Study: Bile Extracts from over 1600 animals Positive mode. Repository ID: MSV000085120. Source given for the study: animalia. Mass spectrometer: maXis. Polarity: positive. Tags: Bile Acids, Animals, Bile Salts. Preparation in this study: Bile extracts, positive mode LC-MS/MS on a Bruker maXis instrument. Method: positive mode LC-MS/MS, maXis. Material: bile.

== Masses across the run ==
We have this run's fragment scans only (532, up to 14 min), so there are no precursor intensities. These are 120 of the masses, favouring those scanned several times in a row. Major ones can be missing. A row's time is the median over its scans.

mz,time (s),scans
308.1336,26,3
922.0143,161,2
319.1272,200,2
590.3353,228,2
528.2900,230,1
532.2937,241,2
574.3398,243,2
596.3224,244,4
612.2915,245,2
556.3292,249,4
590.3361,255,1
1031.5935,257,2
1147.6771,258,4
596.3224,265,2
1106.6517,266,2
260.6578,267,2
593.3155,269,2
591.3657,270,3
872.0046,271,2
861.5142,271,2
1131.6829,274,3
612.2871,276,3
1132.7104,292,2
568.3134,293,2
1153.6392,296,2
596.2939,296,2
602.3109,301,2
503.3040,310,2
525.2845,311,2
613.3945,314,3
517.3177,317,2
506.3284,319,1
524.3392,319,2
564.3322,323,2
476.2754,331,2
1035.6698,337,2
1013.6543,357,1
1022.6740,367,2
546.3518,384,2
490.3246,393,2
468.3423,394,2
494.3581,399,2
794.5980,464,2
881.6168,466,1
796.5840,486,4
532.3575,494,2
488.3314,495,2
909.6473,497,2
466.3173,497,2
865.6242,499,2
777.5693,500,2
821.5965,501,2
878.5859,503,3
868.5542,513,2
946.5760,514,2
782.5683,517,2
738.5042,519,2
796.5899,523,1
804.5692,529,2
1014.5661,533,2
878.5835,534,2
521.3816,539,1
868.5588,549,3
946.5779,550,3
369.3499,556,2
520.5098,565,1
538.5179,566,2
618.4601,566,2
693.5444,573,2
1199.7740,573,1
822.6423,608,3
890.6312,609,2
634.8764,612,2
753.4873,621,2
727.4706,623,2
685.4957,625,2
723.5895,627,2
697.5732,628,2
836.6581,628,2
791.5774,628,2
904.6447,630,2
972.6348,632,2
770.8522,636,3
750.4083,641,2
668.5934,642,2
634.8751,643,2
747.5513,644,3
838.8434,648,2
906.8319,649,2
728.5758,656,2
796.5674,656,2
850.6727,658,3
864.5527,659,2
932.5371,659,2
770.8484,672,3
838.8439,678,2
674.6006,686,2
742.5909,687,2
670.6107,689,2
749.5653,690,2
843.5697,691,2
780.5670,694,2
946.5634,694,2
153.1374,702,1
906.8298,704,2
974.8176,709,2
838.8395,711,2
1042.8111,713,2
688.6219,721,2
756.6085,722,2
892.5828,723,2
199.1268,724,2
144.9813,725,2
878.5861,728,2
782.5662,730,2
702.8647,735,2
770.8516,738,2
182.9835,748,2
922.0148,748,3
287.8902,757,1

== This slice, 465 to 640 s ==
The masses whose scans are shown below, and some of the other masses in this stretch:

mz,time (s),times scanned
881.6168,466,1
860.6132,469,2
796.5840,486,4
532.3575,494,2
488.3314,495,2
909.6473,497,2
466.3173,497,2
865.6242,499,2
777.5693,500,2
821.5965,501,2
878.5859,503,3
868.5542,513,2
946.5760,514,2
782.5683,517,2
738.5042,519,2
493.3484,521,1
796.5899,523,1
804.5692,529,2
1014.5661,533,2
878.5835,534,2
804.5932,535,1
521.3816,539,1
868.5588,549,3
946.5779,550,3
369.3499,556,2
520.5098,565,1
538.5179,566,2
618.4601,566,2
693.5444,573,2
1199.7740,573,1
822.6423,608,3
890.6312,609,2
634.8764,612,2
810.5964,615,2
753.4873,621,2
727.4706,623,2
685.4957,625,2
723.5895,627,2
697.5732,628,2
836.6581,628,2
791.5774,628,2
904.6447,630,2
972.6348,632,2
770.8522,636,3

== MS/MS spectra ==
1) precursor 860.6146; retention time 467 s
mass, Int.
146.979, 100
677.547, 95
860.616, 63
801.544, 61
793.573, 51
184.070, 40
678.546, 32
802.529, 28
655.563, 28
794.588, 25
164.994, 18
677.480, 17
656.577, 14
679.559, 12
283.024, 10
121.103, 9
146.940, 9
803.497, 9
Ion formula probably C50H87NO8P+. (p = 0.76). Likely class: Glycerophospholipids.
Peak formulas, by exact mass: m/z 164.994 C4H6O5P+ | m/z 655.563 C43H75O4+ | m/z 793.573 C46H82O8P+ (C4H5N lost) | m/z 801.544 C47H78O8P+ (C3H9N lost) | m/z 802.529 C46H77NO8P+ (C4H10 lost) | m/z 860.616 precursor

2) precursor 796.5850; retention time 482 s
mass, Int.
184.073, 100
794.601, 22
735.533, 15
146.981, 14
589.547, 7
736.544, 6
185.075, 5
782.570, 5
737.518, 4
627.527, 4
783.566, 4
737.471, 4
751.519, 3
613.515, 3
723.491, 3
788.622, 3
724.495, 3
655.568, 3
Ion formula probably C45H83NO8P+.
Peak formulas, by exact mass: m/z 184.073 C5H15NO4P+ | m/z 735.533 C43H76O7P+ (C2H7NO lost) | m/z 782.570 C44H81NO8P+ (CH2 lost)

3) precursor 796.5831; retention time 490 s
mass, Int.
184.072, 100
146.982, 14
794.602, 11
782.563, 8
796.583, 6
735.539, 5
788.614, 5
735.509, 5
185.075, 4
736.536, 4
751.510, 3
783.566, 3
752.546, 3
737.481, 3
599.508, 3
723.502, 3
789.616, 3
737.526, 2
Ion formula probably C45H83NO8P+.
Peak formulas, by exact mass: m/z 184.072 C5H15NO4P+ | m/z 782.563 C44H81NO8P+ (CH2 lost) | m/z 796.583 precursor

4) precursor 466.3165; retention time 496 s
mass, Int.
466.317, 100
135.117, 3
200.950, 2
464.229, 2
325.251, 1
Ion formula probably C26H44NO6+. Another ion of the same compound would help confirm this. (p = 0.68).
Peak formulas, by exact mass: m/z 135.117 C10H15+ | m/z 325.251 C23H33O+ | m/z 466.317 precursor

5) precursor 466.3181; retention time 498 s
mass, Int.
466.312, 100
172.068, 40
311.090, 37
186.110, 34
Ion formula probably C26H44NO6+. Another ion of the same compound would help confirm this.

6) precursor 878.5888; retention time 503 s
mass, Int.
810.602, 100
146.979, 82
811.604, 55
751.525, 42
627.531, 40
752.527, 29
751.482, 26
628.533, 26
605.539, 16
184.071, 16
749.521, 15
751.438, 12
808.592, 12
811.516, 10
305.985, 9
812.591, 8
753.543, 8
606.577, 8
Ion formula probably C47H86NNaO10P+. Another ion of the same compound would help confirm this. (p = 0.68)

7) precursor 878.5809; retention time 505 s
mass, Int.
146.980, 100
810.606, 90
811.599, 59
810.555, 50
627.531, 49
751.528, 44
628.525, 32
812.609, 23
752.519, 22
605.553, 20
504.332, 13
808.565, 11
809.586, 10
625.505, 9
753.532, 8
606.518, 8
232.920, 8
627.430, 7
Ion formula probably C47H86NNaO10P+. Another ion of the same compound would help confirm this. (p = 0.60).
Peak formulas, by exact mass: m/z 146.980 C2H5NaO4P+ | m/z 504.332 C29H46NO6+ | m/z 605.553 C39H73O4+

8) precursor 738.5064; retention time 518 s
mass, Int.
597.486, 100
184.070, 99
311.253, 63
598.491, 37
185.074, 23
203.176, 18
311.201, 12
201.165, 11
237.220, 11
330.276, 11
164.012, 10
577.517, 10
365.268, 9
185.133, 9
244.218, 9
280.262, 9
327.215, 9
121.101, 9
Ion formula C41H73NO8P+; adduct and structure open.

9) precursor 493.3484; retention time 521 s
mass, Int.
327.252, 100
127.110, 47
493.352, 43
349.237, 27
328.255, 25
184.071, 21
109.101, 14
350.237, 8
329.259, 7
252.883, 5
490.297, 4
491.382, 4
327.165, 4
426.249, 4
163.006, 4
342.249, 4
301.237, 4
Ion formula probably C27H50NaO6+.
Peak formulas, by exact mass: m/z 109.101 C8H13+ | m/z 349.237 C19H34NaO4+ (C8H16O2 lost) | m/z 493.352 precursor

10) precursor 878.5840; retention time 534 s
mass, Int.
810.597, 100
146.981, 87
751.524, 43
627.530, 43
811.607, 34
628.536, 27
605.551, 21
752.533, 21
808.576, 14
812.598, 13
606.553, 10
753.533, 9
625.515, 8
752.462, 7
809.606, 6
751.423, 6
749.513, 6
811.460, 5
Ion formula probably C47H86NNaO10P+. Another ion of the same compound would help confirm this. (p = 0.57).
Peak formulas, by exact mass: m/z 146.981 C2H5NaO4P+

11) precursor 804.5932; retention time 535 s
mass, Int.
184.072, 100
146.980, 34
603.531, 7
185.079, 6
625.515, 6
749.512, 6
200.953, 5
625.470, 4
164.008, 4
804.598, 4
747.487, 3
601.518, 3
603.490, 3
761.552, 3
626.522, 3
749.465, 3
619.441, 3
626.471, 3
Ion formula probably C45H84NNaO7P+. Another ion of the same compound would help confirm this. (p = 0.76).
Peak formulas, by exact mass: m/z 146.980 C2H5NaO4P+ | m/z 164.008 C2H8NNaO4P+ | m/z 200.953 C4H3NaO6P+ | m/z 625.470 C38H67NaO3P+ (C7H17NO4 lost)

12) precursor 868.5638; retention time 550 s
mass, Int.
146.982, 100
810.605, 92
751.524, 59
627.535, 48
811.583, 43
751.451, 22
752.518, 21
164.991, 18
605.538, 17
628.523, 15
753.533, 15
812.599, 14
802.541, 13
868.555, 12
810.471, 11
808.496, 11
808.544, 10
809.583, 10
Ion formula probably C45H84NNaO11P+. Another ion of the same compound would help confirm this. (p = 0.56).
Peak formulas, by exact mass: m/z 146.982 C2H5NaO4P+ | m/z 164.991 C2H7NaO5P+ | m/z 751.451 C39H69NaO10P+ (C6H15NO lost) | m/z 808.544 C43H80NNaO9P+ (C2H4O2 lost) | m/z 868.555 precursor

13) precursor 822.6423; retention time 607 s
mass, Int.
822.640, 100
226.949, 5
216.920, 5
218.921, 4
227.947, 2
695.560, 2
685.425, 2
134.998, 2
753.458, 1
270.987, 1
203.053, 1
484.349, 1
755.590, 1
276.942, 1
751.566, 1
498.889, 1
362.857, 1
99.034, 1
Ion formula probably C46H89NNaO9+. A better scan would help confirm this.

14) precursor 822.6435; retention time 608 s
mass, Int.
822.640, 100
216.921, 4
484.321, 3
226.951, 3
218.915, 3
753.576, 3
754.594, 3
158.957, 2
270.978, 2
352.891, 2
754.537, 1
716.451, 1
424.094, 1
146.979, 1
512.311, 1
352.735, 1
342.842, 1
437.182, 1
Ion formula probably C46H89NNaO9+. A better scan would help confirm this.

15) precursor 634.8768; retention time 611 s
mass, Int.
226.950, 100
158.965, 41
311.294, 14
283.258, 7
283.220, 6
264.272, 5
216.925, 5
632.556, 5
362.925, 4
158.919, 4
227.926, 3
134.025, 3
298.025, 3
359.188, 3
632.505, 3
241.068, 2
Reads as salt cluster ion. (p = 0.80)

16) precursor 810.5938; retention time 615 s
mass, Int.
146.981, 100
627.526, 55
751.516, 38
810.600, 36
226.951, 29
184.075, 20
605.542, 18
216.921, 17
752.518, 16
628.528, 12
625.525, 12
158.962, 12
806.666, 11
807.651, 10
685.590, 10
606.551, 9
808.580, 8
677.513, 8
Ion formula probably C46H85NO8P+.

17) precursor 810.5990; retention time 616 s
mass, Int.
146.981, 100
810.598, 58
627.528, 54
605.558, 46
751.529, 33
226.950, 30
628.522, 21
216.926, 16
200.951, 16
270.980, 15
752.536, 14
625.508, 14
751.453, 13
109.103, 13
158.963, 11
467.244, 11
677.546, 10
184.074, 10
Ion formula probably C46H85NO8P+.

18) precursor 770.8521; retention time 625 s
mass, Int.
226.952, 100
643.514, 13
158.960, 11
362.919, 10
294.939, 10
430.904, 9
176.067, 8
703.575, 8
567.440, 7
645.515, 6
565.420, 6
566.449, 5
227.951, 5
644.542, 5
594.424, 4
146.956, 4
Reads as salt cluster ion. (p = 0.90)

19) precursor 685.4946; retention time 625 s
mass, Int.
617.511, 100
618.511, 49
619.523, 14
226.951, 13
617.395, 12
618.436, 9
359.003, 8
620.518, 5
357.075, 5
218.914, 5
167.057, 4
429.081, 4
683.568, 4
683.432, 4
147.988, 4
Reads as inorganic or metal-containing ion. A better scan would help confirm this. (p = 0.54)

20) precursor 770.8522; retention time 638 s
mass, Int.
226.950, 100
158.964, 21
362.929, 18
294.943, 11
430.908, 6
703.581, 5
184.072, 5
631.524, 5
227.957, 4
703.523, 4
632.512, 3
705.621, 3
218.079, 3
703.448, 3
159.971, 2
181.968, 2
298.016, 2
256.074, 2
Reads as salt cluster ion. (p = 0.90)

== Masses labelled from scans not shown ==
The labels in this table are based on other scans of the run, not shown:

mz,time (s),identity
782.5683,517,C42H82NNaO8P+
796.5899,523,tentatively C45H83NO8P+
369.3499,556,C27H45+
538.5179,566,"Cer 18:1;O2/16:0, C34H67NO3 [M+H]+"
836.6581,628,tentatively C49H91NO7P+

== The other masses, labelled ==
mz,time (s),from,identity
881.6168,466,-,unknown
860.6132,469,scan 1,tentatively C50H87NO8P+
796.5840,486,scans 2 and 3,tentatively C45H83NO8P+
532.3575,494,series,"probably an ethoxylated polymer, one of a series 44.026 Da apart in neutral mass"
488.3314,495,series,"probably an ethoxylated polymer, one of a series 44.026 Da apart in neutral mass"
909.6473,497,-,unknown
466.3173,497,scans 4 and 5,"tentatively C26H44NO6+, in a PEG-type series, so probably a contaminant"
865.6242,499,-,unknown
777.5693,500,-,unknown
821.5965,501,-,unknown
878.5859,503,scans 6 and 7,tentatively C47H86NNaO10P+
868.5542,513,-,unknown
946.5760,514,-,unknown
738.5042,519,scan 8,probably C41H73NO8P+
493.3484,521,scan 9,tentatively C27H50NaO6+
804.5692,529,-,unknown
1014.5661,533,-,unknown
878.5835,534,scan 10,tentatively C47H86NNaO10P+
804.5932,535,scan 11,tentatively C45H84NNaO7P+
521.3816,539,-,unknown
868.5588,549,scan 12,tentatively C45H84NNaO11P+
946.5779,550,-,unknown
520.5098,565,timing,probably [M+H-H2O]+ of the molecule that gives 538.5179 (Cer 18:1;O2/16:0)
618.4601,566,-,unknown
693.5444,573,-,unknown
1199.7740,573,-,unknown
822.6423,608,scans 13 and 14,tentatively C46H89NNaO9+
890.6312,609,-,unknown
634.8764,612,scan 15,probably a salt cluster ion
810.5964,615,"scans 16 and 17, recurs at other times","tentatively C46H85NO8P+ (perhaps background, or a peak's tail)"
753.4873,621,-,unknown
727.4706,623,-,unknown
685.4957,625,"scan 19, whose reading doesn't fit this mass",unknown
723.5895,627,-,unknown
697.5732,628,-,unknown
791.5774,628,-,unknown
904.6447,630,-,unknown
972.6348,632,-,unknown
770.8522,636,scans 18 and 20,probably a salt cluster ion

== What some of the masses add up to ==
- At 566 s, 2 masses probably come from one molecule, Cer 18:1;O2/16:0 (C34H67NO3): 538.5179 [M+H]+ and 520.5098 [M+H-H2O]+.